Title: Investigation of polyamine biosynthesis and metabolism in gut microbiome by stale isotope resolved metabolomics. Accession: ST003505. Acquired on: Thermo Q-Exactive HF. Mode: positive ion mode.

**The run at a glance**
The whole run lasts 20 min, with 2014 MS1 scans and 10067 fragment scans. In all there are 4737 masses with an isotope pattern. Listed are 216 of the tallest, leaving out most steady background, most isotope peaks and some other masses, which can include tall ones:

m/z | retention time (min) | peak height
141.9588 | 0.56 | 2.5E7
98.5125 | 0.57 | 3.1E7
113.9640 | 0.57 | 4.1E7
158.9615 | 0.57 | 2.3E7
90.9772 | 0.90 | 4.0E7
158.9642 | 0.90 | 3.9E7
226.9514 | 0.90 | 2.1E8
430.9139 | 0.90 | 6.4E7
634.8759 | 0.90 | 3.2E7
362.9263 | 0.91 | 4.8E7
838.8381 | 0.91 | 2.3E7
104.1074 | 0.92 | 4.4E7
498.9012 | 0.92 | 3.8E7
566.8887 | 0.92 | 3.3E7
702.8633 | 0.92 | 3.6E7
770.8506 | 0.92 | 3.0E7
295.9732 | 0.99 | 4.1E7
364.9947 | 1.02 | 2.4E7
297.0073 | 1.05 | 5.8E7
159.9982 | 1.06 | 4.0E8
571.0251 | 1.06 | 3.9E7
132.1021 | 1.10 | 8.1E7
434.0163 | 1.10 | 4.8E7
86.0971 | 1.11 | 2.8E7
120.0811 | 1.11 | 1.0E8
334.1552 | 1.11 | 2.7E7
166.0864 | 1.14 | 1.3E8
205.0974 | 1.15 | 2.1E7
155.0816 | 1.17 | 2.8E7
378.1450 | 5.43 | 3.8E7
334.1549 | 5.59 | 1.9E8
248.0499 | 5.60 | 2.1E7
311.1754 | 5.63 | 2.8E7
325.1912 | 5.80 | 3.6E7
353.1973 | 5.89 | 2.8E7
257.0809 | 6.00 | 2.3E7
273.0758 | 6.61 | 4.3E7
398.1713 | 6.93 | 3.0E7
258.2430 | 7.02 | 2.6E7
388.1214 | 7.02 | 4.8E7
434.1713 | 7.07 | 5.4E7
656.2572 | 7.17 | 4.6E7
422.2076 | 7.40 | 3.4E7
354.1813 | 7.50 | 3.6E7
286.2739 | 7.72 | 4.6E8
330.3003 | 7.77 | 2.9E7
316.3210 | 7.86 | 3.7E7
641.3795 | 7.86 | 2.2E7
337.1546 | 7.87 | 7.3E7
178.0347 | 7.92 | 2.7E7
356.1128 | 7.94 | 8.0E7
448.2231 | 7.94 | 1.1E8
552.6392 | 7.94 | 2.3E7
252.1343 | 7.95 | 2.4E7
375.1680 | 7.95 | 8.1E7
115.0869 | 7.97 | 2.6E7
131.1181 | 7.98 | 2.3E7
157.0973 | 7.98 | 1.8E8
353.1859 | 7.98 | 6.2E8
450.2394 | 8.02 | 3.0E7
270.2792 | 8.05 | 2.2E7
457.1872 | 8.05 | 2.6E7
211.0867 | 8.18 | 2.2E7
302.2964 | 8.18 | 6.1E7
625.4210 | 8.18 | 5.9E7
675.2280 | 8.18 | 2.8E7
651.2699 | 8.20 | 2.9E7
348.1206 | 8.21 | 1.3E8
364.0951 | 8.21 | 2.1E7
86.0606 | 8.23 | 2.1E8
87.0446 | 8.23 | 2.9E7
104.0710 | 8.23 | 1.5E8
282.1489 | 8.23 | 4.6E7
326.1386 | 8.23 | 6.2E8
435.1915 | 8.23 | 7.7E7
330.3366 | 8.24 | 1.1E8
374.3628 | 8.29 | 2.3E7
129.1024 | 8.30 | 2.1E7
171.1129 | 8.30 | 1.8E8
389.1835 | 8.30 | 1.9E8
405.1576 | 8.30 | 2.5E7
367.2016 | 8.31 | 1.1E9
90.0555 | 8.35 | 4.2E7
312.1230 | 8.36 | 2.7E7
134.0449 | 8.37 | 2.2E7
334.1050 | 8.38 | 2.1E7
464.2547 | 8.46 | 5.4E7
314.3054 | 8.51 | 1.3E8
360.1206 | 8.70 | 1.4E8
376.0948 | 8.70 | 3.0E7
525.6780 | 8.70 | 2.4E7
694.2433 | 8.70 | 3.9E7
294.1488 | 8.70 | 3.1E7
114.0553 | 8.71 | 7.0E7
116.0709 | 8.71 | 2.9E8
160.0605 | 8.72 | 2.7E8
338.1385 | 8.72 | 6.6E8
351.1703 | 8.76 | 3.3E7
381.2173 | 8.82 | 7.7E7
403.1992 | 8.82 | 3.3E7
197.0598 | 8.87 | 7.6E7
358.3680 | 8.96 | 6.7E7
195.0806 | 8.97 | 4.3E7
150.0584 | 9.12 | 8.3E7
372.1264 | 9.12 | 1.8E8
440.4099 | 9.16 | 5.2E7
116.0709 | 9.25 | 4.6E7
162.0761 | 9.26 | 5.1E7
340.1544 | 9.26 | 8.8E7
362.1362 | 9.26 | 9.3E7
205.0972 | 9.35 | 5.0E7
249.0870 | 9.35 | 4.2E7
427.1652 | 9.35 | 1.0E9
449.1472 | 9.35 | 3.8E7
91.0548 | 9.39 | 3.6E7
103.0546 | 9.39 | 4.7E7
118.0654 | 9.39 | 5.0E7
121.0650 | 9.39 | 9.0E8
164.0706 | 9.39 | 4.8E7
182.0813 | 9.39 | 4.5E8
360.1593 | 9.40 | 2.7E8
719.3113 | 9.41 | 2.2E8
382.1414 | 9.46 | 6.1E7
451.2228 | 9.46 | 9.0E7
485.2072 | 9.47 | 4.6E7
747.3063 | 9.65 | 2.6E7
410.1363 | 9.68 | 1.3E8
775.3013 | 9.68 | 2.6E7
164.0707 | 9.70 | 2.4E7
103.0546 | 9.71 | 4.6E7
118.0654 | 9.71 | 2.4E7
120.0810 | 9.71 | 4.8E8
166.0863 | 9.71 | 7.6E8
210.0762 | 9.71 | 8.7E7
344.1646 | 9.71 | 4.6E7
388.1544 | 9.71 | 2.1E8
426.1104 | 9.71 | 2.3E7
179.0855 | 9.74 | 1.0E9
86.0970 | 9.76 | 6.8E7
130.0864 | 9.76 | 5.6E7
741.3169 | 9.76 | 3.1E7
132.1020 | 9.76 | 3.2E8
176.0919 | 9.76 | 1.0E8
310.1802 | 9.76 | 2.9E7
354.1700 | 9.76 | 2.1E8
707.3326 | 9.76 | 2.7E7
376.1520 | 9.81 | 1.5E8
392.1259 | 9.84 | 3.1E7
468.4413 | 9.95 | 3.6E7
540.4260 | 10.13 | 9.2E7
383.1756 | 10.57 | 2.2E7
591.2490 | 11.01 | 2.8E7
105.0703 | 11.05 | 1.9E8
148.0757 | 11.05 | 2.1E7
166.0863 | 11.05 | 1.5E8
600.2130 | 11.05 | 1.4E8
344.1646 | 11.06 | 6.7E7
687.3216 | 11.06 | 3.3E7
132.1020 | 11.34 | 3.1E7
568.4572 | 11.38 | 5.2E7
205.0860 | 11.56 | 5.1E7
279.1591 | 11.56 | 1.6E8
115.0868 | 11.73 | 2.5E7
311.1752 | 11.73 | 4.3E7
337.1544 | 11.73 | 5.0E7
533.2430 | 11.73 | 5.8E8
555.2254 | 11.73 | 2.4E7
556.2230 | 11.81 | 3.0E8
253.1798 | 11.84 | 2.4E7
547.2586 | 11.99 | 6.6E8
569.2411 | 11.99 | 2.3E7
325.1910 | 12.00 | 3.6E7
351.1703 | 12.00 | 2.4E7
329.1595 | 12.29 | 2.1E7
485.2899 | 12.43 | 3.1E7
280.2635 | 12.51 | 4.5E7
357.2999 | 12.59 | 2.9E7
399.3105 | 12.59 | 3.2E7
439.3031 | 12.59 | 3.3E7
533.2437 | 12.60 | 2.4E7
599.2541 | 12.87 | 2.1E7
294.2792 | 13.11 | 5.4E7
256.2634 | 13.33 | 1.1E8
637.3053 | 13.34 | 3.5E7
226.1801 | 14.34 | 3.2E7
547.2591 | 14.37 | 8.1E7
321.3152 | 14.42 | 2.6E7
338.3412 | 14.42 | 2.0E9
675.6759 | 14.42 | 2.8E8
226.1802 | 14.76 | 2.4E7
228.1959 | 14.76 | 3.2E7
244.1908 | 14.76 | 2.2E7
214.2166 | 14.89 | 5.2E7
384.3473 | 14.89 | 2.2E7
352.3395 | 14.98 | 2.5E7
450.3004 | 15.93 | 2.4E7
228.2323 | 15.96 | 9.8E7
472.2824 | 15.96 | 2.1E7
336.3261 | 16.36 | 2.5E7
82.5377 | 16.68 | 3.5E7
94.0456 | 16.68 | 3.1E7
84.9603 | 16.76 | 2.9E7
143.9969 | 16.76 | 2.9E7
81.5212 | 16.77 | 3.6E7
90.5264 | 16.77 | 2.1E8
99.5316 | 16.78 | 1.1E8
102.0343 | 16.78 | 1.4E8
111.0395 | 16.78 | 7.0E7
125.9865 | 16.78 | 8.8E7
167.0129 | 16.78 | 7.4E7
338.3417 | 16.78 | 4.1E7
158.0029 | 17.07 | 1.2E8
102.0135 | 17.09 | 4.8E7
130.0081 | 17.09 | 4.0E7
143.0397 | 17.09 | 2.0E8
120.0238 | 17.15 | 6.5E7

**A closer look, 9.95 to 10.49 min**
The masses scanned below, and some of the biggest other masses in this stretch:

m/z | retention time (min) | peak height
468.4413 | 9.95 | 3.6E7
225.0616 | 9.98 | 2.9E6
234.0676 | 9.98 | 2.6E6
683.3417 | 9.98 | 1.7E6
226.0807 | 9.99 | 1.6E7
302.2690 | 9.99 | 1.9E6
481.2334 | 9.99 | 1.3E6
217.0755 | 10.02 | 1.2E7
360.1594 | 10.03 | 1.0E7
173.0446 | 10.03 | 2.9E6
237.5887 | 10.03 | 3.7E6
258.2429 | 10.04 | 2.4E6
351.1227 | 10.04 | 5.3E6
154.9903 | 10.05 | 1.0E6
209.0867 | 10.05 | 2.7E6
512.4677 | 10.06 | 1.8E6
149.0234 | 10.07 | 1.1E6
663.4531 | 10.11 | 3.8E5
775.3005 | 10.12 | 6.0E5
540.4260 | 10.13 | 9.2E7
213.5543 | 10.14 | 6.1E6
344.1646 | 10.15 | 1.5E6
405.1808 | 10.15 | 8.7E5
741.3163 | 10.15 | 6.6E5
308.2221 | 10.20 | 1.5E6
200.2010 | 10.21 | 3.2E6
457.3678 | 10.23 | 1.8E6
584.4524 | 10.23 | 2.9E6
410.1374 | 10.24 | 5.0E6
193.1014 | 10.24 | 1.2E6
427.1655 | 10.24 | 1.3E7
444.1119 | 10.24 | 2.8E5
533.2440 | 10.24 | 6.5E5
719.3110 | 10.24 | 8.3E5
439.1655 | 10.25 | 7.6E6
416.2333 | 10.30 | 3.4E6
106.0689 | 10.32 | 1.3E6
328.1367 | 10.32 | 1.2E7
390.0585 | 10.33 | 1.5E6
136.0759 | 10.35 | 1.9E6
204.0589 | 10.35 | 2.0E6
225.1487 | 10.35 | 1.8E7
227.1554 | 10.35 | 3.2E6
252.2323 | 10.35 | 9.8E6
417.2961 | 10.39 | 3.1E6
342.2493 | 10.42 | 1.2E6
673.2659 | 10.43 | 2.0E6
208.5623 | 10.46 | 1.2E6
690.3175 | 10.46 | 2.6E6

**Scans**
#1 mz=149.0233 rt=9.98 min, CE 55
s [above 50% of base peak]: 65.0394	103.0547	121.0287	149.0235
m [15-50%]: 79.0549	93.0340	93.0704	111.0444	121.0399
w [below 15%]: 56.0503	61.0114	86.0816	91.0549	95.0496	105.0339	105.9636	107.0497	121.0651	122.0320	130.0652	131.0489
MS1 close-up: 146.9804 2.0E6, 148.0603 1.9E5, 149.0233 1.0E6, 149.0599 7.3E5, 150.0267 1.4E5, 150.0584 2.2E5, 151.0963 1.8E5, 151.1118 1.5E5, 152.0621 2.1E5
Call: Ion formula C8H5O3+; adduct and structure open.

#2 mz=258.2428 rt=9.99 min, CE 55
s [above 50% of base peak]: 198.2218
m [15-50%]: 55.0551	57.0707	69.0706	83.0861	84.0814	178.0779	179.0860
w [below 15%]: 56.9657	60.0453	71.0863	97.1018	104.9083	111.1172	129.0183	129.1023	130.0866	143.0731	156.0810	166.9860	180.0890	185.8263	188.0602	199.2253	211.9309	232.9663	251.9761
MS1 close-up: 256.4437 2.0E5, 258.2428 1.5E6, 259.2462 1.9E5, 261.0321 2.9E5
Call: Likely formula C15H31NO2 ([M+H]+, ion C15H32NO2+).
Annotated peaks: 198.2218 = C13H28N+ (loss of C2H4O2) | 130.0866 = C6H12NO2+ | 97.1018 = C7H13+ | 84.0814 = C5H10N+ | 83.0861 = C6H11+ | 69.0706 = C5H9+ | 60.0453 = C2H6NO+ | 57.0707 = C4H9+ | 55.0551 = C4H7+

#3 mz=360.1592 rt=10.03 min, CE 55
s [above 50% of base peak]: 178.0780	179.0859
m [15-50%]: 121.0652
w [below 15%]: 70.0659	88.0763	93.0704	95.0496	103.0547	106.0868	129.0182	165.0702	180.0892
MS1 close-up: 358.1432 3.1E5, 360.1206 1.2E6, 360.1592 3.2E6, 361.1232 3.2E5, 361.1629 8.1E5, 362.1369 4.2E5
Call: Ion formula C23H22NO3+; adduct and structure open.
Annotated peaks: 179.0859 = C14H11+ | 178.0780 = C14H10+• | 165.0702 = C13H9+ | 121.0652 = C8H9O+ | 103.0547 = C8H7+ | 93.0704 = C7H9+ | 88.0763 = C4H10NO+ | 70.0659 = C4H8N+

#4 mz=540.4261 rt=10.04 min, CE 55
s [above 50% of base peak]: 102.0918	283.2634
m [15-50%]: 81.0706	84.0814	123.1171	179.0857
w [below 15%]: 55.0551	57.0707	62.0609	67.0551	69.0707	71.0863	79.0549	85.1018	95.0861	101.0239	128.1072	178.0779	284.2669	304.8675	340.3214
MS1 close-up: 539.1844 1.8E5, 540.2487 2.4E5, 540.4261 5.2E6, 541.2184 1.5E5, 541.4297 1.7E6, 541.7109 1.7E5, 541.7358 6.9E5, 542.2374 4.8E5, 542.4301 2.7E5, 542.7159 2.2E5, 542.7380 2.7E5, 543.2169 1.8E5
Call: Likely formula C31H57NO6 ([M+H]+, ion C31H58NO6+).
Ranked candidates for C31H57NO6 [M+H]+: 0.18 CCCCCCCCCCCCCCCC(=O)OCCN1C(C)(C)CC(OC(=O)CCC(=O)O)CC1(C)C (in silico) | 0.82 none of these
Annotated peaks: 179.0857 = C14H11+ | 128.1072 = C7H14NO+ | 123.1171 = C9H15+ | 102.0918 = C5H12NO+ | 95.0861 = C7H11+ | 85.1018 = C6H13+ | 84.0814 = C5H10N+ | 81.0706 = C6H9+ | 79.0549 = C6H7+ | 71.0863 = C5H11+ | 67.0551 = C5H7+ | 62.0609 = C2H8NO+ | 57.0707 = C4H9+

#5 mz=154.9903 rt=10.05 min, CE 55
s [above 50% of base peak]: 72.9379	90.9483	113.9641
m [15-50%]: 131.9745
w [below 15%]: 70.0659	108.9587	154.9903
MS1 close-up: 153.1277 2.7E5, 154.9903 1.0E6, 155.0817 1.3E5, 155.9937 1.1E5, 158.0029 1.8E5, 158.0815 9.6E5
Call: Likely inorganic or metal-containing ion.

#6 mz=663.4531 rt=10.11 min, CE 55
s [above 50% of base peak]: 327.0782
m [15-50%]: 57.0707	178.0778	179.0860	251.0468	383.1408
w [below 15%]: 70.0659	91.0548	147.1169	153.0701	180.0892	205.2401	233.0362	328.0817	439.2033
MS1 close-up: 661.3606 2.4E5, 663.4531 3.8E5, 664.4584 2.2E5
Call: Likely formula C42H63O4P ([M+H]+, ion C42H64O4P+).

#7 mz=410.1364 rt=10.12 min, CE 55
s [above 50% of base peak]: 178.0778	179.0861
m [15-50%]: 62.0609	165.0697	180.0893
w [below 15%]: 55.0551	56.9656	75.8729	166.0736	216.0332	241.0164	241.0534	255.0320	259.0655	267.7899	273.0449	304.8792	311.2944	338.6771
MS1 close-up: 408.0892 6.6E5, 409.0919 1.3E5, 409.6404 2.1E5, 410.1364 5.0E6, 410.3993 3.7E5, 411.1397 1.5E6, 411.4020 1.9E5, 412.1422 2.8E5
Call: Tentatively Fmoc-phenylalanine, O=C(NC(Cc1ccccc1)C(=O)O)OCC1c2ccccc2-c2ccccc21 (C24H21NO4, [M+Na]+). Another ion of the same compound would help confirm this.
Annotated peaks: 179.0861 = C14H11+ | 178.0778 = C14H10+• | 62.0609 = C2H8NO+ | 55.0551 = C4H7+

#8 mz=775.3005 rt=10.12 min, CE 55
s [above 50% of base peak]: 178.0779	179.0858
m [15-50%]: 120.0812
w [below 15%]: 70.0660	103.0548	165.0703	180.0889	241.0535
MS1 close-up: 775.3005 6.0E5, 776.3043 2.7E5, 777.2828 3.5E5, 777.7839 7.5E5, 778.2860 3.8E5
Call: Ion formula probably C48H43N2O8+.
Annotated peaks: 179.0858 = C14H11+ | 178.0779 = C14H10+• | 120.0812 = C8H10N+ | 103.0548 = C8H7+ | 70.0660 = C4H8N+

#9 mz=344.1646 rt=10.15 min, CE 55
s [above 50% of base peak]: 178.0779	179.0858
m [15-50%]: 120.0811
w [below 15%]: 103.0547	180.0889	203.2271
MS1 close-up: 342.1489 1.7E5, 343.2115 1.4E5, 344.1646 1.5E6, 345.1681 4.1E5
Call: Likely formula C23H21NO2 ([M+H]+, ion C23H22NO2+).
Ranked candidates for C23H21NO2 [M+H]+: 0.48 9H-fluoren-9-ylmethyl (2S)-2-amino-3-phenylpropanoate, NC(Cc1ccccc1)C(=O)OCC1c2ccccc2-c2ccccc21 | 0.16 2-(9H-fluoren-9-ylmethylamino)-3-phenylpropanoic acid, O=C(O)C(Cc1ccccc1)NCC1c2ccccc2-c2ccccc21 | 0.36 none of these
Annotated peaks: 179.0858 = C14H11+ | 178.0779 = C14H10+• | 120.0811 = C8H10N+

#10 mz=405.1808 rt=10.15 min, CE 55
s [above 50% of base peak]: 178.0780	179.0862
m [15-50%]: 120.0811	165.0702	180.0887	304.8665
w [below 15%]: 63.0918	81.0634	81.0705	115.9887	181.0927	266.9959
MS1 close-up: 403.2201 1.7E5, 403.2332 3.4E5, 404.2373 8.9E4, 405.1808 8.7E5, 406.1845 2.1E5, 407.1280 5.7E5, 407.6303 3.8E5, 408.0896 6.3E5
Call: Tentatively Fmoc-phenylalanine, O=C(NC(Cc1ccccc1)C(=O)O)OCC1c2ccccc2-c2ccccc21 (C24H21NO4, [M+NH4]+).
Ranked candidates for C24H21NO4 [M+NH4]+: 0.65 Fmoc-phenylalanine, O=C(NC(Cc1ccccc1)C(=O)O)OCC1c2ccccc2-c2ccccc21 | 0.35 none of these
Annotated peaks: 179.0862 = C14H11+ | 178.0780 = C14H10+• | 165.0702 = C13H9+ | 120.0811 = C8H10N+ | 81.0705 = C6H9+

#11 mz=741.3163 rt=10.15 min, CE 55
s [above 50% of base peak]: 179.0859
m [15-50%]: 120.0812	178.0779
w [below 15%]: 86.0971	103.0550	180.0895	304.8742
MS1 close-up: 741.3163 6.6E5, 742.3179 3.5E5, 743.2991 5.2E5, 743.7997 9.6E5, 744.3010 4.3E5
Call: Low-mass fragments fit 120.0812 C8H10N+, 86.0971 C5H12N+. No confident formula. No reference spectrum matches.

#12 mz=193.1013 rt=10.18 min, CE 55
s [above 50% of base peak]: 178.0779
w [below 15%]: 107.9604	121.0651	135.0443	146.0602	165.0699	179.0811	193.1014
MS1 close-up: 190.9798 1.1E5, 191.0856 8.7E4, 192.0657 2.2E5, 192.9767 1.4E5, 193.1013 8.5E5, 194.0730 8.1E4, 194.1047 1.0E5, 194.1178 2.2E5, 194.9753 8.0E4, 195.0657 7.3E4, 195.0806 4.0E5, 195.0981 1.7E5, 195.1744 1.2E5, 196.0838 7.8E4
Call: Ion formula C15H13+; adduct and structure open.
Ranked candidates for C15H14O [M+H-H2O]+: 0.09 10-methyl-9,10-dihydroanthracen-9-ol, CC1c2ccccc2C(O)c2ccccc21 | 0.07 p-Methoxystilbene, COc1ccc(C=Cc2ccccc2)cc1 | 0.84 none of these
Annotated peaks: 193.1014 = C15H13+ (precursor) | 178.0779 = C14H10+• | 165.0699 = C13H9+ (loss of C2H4)

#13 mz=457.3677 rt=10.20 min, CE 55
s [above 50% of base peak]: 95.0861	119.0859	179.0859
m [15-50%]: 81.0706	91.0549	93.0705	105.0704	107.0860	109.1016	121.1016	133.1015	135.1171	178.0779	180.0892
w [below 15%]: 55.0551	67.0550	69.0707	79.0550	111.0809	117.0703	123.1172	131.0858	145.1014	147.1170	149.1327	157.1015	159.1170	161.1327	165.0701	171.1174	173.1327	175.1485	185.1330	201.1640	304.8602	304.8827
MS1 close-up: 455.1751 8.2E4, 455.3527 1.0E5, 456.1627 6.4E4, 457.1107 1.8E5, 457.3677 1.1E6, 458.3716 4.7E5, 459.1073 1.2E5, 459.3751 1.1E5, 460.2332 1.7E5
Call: Ion formula C30H49O3+; adduct and structure open. Likely class: Prenol lipids.
Annotated peaks: 201.1640 = C15H21+ | 185.1330 = C14H17+ | 179.0859 = C14H11+ | 178.0779 = C14H10+• | 175.1485 = C13H19+ | 173.1327 = C13H17+ | 171.1174 = C13H15+ | 165.0701 = C13H9+ | 161.1327 = C12H17+ | 159.1170 = C12H15+ | 157.1015 = C12H13+ | 149.1327 = C11H17+ | 147.1170 = C11H15+ | 145.1014 = C11H13+ | 135.1171 = C10H15+ | 133.1015 = C10H13+ | 131.0858 = C10H11+ | 123.1172 = C9H15+ | 121.1016 = C9H13+ | 119.0859 = C9H11+ | 117.0703 = C9H9+ | 111.0809 = C7H11O+ | 109.1016 = C8H13+ | 107.0860 = C8H11+ | 105.0704 = C8H9+ | 95.0861 = C7H11+ | 93.0705 = C7H9+ | 91.0549 = C7H7+ | 81.0706 = C6H9+ | 79.0550 = C6H7+ | 69.0707 = C5H9+ | 67.0550 = C5H7+ | 55.0551 = C4H7+

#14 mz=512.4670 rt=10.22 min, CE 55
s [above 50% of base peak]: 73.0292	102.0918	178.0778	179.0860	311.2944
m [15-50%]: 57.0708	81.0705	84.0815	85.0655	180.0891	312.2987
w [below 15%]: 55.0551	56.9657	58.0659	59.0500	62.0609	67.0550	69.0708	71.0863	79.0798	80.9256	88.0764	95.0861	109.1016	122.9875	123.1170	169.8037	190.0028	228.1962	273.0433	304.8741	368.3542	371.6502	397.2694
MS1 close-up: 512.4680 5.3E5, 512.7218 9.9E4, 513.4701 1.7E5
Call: Ion formula probably C31H62NO4+.

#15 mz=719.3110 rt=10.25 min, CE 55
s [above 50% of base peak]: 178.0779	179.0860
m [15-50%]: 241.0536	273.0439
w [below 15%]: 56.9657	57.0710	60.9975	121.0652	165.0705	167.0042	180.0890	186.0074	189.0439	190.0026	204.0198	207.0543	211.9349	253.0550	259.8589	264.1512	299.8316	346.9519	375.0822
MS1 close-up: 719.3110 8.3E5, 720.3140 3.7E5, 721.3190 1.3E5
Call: Ion formula probably C46H43N2O6+.
Ranked candidates for C46H42N2O6 [M+H]+: 0.10 COc1ccc(C(NC(=O)OCC2c3ccccc3-c3ccccc32)c2ccc(OCC(=O)NC(c3ccccc3)c3ccc(C)cc3)cc2)c(OC)c1 | 0.09 COc1cc(O)cc(C(NC(=O)OCC2c3ccccc3-c3ccccc32)c2ccc(OCC(=O)NC(c3ccc(C)cc3)c3ccc(C)cc3)cc2)c1 (in silico) | 0.05 COc1ccc(C(NC(=O)OCC2c3ccccc3-c3ccccc32)c2ccc(OC(=O)NC(c3ccc(C)cc3)c3ccc(C)cc3)cc2)c(OC)c1 | 0.76 none of these
Annotated peaks: 179.0860 = C14H11+ | 178.0779 = C14H10+• | 165.0705 = C13H9+ | 121.0652 = C8H9O+

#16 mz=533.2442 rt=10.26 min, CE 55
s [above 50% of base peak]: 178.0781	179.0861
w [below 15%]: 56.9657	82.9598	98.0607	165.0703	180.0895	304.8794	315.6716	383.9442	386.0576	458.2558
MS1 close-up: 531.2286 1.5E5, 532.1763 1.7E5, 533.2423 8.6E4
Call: Likely formula C34H32N2O4 ([M+H]+, ion C34H33N2O4+).
Ranked candidates for C34H32N2O4 [M+H]+: 0.23 O=C(NCCCCNC(=O)OCC1c2ccccc2-c2ccccc21)OCC1c2ccccc2-c2ccccc21 (in silico) | 0.77 none of these
Annotated peaks: 179.0861 = C14H11+ | 178.0781 = C14H10+• | 165.0703 = C13H9+ | 98.0607 = C5H8NO+

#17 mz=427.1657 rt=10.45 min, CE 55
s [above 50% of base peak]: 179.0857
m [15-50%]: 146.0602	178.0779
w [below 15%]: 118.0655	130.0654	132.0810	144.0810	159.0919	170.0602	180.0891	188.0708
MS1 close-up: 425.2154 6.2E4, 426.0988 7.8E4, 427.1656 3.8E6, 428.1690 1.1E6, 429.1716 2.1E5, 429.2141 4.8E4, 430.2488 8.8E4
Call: O=C(NC(Cc1c[nH]c2ccccc12)C(=O)O)OCC1c2ccccc2-c2ccccc21; C26H22N2O4, [M+H]+. No standard was run. Likely class: Fluorenes.
Ranked candidates for C26H22N2O4 [M+H]+: 0.90 O=C(NC(Cc1c[nH]c2ccccc12)C(=O)O)OCC1c2ccccc2-c2ccccc21 | 0.10 none of these
Annotated peaks: 188.0708 = C11H10NO2+ | 179.0857 = C14H11+ | 178.0779 = C14H10+• | 170.0602 = C11H8NO+ | 159.0919 = C10H11N2+ tryptophan immonium | 146.0602 = C9H8NO+ | 144.0810 = C10H10N+ | 132.0810 = C9H10N+ | 118.0655 = C8H8N+

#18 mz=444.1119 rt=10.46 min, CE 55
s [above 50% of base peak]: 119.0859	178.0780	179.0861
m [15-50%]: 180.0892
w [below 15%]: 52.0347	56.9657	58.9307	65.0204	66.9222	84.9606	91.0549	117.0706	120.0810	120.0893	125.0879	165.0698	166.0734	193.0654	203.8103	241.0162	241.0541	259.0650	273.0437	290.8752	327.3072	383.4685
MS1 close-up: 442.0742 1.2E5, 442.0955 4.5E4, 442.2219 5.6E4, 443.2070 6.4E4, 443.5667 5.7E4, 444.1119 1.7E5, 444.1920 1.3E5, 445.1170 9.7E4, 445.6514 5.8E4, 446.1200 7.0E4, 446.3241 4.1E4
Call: Low-mass fragments fit 166.0734 C6H8N5O+, 119.0859 C9H11+, 117.0706 C9H9+, 91.0549 C7H7+. No confident formula. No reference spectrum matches. The spectrum may be mixed.

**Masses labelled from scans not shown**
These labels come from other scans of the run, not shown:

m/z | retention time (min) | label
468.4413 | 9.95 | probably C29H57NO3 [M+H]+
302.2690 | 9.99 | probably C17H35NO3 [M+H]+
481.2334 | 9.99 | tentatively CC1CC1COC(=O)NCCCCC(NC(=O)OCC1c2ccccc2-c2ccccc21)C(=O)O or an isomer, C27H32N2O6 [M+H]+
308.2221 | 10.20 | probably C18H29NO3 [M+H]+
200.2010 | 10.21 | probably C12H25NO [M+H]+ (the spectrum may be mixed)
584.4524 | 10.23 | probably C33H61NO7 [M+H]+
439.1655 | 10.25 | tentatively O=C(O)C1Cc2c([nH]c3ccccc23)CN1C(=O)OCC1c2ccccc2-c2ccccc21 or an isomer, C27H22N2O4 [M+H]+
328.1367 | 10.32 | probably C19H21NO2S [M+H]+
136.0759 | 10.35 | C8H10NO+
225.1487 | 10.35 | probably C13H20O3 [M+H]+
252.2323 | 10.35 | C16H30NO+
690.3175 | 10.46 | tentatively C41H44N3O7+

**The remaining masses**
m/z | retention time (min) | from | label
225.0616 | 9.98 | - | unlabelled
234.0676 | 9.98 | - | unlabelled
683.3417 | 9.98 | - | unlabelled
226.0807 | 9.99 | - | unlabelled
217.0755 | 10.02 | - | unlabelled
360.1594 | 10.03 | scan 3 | C23H22NO3+
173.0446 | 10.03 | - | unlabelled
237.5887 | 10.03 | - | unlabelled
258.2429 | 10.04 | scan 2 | probably C15H31NO2 [M+H]+
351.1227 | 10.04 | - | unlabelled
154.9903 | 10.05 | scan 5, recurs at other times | probably an inorganic or metal-containing ion (perhaps background, or a peak's tail)
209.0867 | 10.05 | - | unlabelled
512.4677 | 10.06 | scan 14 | tentatively C31H62NO4+
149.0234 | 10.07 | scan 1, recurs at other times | probably C8H5O3+ (perhaps background, or a peak's tail)
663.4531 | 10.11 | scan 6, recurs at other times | probably C42H63O4P [M+H]+ (perhaps background, or a peak's tail)
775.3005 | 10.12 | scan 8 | tentatively C48H43N2O8+
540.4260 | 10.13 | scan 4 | probably C31H57NO6 [M+H]+
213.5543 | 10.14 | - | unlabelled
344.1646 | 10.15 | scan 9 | probably C23H21NO2 [M+H]+
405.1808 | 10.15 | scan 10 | tentatively Fmoc-phenylalanine, C24H21NO4 [M+NH4]+
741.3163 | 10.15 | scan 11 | unlabelled
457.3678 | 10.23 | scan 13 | C30H49O3+
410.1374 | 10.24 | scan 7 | tentatively Fmoc-phenylalanine, C24H21NO4 [M+Na]+
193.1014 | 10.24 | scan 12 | C15H13+
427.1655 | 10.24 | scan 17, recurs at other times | O=C(NC(Cc1c[nH]c2ccccc12)C(=O)O)OCC1c2ccccc2-c2ccccc21, C26H22N2O4 [M+H]+ (perhaps background, or a peak's tail)
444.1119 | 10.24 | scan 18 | unlabelled
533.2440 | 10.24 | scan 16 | probably C34H32N2O4 [M+H]+
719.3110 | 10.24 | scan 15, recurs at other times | tentatively C46H43N2O6+ (perhaps background, or a peak's tail)
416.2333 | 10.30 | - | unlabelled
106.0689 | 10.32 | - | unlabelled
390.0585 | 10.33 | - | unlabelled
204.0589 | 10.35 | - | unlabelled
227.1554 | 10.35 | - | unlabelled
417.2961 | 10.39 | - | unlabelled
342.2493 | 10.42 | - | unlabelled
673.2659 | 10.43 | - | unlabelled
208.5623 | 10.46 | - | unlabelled